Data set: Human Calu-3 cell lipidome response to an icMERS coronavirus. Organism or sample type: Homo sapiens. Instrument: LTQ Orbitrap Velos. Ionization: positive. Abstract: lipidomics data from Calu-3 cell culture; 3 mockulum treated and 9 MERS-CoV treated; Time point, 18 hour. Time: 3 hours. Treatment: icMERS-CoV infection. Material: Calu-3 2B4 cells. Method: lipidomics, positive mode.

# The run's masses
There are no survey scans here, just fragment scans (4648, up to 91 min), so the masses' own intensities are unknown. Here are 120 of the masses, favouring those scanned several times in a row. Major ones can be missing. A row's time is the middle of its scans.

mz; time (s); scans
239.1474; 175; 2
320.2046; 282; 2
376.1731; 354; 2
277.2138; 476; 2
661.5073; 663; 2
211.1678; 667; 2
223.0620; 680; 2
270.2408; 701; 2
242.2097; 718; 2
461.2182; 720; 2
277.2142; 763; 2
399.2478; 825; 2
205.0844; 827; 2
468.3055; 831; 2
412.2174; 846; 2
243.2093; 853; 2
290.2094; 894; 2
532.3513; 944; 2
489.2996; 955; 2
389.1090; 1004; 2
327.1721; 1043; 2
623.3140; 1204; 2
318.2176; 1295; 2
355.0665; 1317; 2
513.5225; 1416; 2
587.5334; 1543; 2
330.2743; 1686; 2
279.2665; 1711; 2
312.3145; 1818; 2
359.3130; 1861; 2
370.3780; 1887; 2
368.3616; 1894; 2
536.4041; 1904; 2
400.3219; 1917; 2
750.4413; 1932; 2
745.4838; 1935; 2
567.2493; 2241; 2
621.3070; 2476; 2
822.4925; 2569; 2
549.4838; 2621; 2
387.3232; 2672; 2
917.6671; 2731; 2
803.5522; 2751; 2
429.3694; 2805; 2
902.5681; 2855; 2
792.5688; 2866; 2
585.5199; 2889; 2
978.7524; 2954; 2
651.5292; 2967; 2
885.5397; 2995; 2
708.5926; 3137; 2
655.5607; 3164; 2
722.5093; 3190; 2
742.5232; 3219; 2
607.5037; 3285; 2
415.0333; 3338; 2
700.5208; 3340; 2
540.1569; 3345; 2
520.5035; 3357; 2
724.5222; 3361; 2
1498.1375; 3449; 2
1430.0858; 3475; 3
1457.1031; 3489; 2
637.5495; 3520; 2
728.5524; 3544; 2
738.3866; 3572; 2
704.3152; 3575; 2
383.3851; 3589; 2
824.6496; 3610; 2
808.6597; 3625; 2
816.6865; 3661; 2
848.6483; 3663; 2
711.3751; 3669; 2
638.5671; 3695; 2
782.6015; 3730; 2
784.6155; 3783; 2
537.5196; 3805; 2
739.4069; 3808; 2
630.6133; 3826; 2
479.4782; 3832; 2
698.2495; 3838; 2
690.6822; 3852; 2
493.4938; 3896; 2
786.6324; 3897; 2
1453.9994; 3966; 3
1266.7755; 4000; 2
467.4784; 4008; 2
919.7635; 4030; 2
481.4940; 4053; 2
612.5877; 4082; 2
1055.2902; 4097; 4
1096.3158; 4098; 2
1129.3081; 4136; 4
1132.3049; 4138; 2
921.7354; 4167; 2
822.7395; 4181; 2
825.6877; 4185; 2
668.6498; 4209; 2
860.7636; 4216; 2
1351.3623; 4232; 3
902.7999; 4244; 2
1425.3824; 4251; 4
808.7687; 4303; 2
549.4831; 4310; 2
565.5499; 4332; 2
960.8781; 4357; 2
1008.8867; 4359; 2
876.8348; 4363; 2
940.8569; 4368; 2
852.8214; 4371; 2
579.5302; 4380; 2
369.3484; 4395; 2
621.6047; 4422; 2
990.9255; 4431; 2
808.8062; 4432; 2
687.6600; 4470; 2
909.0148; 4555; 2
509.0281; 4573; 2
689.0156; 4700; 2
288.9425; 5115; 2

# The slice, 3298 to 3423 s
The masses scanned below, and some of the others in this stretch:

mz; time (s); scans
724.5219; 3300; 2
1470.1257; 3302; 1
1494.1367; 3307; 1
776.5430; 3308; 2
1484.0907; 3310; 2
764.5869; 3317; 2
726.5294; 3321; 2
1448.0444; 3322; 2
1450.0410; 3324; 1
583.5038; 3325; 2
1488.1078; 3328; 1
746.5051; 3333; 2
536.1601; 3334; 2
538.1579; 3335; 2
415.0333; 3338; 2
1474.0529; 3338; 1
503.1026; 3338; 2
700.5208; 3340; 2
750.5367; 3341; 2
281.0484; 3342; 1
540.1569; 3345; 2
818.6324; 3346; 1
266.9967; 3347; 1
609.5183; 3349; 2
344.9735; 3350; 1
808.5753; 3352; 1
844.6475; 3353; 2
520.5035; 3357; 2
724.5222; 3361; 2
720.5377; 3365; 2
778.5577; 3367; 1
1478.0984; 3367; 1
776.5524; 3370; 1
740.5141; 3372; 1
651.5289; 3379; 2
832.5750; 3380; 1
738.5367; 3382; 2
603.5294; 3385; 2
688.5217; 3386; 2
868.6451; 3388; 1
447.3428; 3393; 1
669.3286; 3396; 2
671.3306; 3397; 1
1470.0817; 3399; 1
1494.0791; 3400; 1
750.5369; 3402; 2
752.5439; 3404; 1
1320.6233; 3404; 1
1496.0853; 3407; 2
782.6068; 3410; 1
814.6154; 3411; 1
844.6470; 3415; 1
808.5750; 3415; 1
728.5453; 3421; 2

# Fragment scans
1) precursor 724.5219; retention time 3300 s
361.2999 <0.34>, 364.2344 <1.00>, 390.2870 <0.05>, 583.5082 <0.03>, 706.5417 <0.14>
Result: Ion formula probably C41H75NO7P+.

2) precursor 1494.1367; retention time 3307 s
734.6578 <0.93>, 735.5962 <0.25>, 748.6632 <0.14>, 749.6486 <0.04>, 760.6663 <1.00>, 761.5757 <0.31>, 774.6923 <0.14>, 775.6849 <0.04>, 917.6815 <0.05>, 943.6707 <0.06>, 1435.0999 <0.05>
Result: Ion formula probably C80H164N2NaO16P2+. This ion alone may not settle the call. Much of the strong signal is not assigned to this ion.

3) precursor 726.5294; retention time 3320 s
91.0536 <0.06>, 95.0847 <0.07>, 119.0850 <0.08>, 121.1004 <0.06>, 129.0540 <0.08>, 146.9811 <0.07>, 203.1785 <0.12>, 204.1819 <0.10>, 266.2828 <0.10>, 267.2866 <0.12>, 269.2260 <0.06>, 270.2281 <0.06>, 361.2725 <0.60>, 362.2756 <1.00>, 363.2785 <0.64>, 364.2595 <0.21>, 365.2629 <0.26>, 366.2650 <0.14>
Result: Ion formula probably C41H75NO7P+. What was isolated is the M+2 isotope of that ion.

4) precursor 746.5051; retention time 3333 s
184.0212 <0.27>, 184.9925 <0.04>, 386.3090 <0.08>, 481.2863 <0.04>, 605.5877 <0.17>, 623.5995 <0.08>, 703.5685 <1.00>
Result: Ion formula probably C41H74NNaO7P+. A better scan would help confirm this. Much of the strong signal is not assigned to this ion.

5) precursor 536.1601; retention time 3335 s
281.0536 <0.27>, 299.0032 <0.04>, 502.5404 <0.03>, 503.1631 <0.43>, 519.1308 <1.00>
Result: Likely siloxane background ion. A better scan would help confirm this.

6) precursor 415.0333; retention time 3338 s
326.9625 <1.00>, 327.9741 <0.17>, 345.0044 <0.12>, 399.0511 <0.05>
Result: Likely inorganic or metal-containing ion.

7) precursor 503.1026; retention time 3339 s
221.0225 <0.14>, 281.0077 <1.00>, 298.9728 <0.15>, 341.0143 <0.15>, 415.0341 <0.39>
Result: Likely siloxane background ion. A better scan would help confirm this.

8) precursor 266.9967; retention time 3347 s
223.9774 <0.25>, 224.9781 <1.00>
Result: Likely inorganic or metal-containing ion. A better scan would help confirm this.

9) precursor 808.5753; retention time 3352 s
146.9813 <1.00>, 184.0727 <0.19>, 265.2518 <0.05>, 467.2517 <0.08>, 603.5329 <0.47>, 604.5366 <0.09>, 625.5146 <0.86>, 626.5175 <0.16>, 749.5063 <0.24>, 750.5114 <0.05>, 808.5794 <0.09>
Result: The ion is C44H84NNaO8P+.
Fragment ions:
  808.5794 C44H84NNaO8P+ precursor
  749.5063 C41H75NaO8P+
  603.5329 C39H71O4+
  467.2517 C23H41NaO6P+
  265.2518 C18H33O+
  146.9813 C2H5NaO4P+

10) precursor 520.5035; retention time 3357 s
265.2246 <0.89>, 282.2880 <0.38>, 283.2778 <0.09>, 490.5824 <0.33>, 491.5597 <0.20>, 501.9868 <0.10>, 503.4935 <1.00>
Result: The ion is C34H66NO2+. A better scan would help confirm this. Much of the strong signal is not assigned to this ion.

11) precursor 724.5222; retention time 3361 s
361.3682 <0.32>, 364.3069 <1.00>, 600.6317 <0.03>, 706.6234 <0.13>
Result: The ion is C41H75NO7P+. A better scan would help confirm this.

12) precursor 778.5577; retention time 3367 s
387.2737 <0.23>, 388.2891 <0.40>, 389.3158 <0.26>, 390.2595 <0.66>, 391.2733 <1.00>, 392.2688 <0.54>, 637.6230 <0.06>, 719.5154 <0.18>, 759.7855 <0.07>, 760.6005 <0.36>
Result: Ion formula probably C45H79NO7P+. What was isolated is the M+2 isotope of that ion.

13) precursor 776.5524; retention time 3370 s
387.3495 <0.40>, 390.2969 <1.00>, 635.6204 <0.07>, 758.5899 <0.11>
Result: Ion formula probably C45H79NO7P+.

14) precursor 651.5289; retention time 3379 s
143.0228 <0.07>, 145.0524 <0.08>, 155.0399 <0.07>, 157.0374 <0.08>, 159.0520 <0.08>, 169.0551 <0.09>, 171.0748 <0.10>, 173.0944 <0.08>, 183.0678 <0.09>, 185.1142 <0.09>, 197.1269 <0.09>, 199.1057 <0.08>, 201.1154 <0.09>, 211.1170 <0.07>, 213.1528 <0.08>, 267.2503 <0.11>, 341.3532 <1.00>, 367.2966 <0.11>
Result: The ion is C43H71O4+. A better scan would help confirm this. Much of the strong signal is not assigned to this ion.

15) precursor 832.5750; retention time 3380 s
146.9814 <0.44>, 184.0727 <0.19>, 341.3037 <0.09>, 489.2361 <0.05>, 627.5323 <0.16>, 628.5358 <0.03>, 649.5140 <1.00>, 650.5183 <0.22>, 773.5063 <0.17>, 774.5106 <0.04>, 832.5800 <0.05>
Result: Ion formula probably C46H84NNaO8P+.
Fragment ions:
  832.5800 C46H84NNaO8P+ precursor
  773.5063 C43H75NaO8P+
  489.2361 C25H39NaO6P+
  341.3037 C21H41O3+
  146.9814 C2H5NaO4P+

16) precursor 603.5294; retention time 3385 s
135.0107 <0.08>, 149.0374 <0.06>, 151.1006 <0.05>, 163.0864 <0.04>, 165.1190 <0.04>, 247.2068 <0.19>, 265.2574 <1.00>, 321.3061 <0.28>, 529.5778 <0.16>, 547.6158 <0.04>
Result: The ion is C39H71O4+. A better scan would help confirm this. Much of the strong signal is not assigned to this ion.

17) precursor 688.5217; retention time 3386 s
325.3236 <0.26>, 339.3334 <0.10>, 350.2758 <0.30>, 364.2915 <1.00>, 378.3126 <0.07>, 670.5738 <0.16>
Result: The ion is C38H75NO7P+. A better scan would help confirm this.

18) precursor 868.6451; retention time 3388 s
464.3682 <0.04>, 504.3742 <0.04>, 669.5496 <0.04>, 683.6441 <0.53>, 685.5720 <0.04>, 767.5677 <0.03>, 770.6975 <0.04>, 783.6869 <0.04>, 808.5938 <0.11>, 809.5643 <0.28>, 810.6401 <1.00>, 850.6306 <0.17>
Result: Ion formula probably C49H90NO11+.

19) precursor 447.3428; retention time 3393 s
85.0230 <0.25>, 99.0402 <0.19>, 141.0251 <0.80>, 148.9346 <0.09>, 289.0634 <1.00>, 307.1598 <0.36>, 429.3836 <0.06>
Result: Ion formula probably C28H47O4+. A better scan would help confirm this. Much of the strong signal is not assigned to this ion.

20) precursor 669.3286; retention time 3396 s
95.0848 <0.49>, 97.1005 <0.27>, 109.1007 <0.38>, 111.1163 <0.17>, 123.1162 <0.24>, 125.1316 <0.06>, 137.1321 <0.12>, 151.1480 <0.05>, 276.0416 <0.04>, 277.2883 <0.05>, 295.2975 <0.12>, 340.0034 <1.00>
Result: Fragments with one fitting formula: 151.1480 C11H19+, 137.1321 C10H17+, 125.1316 C9H17+, 123.1162 C9H15+, 111.1163 C8H15+, 109.1007 C8H13+, 97.1005 C7H13+, 95.0848 C7H11+.

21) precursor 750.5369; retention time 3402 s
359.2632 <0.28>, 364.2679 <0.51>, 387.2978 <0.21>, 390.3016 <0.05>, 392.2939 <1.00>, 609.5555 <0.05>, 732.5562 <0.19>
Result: Ion formula probably C43H77NO7P+.

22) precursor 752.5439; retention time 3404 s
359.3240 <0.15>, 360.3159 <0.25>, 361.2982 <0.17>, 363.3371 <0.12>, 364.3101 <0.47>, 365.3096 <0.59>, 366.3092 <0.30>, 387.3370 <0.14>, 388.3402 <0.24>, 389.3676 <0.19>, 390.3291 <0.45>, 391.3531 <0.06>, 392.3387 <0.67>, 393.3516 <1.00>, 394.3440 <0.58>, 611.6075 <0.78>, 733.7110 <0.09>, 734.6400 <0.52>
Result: Ion formula probably C43H77NO7P+. What was isolated is the M+2 isotope of that ion.

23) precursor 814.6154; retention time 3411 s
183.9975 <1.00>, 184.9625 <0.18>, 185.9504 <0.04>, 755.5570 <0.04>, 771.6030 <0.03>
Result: Ion formula probably C46H87NO8P+. What was isolated is the M+2 isotope of that ion.

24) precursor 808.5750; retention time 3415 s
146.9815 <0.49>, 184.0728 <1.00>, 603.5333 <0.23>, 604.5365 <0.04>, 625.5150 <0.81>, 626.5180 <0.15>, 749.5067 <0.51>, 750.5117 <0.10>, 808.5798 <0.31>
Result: Ion formula probably C44H84NNaO8P+. A better scan would help confirm this.
Fragment ions:
  808.5798 C44H84NNaO8P+ precursor
  749.5067 C41H75NaO8P+
  603.5333 C39H71O4+
  146.9815 C2H5NaO4P+

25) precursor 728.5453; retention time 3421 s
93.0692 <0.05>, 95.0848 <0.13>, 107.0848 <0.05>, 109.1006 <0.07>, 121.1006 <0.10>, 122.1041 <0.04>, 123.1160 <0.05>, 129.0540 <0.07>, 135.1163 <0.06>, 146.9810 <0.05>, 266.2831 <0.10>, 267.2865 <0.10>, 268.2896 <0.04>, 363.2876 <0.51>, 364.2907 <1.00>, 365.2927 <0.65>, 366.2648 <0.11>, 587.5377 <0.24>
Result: Fragments with one fitting formula: 135.1163 C10H15+, 129.0540 C6H9O3+, 121.1006 C9H13+, 109.1006 C8H13+, 95.0848 C7H11+, 93.0692 C7H9+.

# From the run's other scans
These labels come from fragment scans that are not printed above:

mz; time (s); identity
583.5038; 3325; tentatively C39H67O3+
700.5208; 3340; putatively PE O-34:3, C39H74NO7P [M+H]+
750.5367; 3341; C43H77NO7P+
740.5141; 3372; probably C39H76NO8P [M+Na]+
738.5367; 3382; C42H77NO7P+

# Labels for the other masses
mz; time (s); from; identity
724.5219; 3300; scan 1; tentatively C41H75NO7P+
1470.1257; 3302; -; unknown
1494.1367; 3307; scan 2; tentatively C80H164N2NaO16P2+ (the spectrum may be mixed)
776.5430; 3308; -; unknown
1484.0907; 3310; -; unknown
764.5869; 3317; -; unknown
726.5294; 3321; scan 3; perhaps an isotope peak of C41H75NO7P+
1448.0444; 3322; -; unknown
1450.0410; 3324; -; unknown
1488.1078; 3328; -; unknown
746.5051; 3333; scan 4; tentatively C41H74NNaO7P+ (the spectrum may be mixed)
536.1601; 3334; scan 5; probably a siloxane background ion
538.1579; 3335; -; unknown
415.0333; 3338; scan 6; probably an inorganic or metal-containing ion
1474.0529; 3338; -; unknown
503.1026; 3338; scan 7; probably a siloxane background ion
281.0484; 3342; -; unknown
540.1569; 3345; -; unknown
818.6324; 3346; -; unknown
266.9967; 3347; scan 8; probably an inorganic or metal-containing ion
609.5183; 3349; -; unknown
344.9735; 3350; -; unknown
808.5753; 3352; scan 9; C44H84NNaO8P+
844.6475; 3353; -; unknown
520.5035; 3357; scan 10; probably C34H66NO2+ (the spectrum may be mixed)
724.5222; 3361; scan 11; probably C41H75NO7P+
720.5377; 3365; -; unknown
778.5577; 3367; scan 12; perhaps an isotope peak of C45H79NO7P+
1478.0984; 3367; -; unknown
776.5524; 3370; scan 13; tentatively C45H79NO7P+
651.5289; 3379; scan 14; probably C43H71O4+ (the spectrum may be mixed)
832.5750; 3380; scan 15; tentatively C46H84NNaO8P+
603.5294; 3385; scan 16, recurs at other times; probably C39H71O4+ (the spectrum may be mixed) (perhaps background, or a peak's tail)
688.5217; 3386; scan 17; probably C38H75NO7P+
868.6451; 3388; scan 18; tentatively C49H90NO11+
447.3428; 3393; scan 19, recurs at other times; tentatively C28H47O4+ (the spectrum may be mixed) (perhaps background, or a peak's tail)
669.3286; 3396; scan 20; unknown
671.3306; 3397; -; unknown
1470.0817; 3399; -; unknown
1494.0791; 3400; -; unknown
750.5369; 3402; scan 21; tentatively C43H77NO7P+
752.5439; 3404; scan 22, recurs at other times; perhaps an isotope peak of C43H77NO7P+ (perhaps background, or a peak's tail)
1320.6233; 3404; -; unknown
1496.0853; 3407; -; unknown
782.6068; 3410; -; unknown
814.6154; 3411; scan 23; perhaps an isotope peak of C46H87NO8P+
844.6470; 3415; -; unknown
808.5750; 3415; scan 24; tentatively C44H84NNaO8P+
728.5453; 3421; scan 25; unknown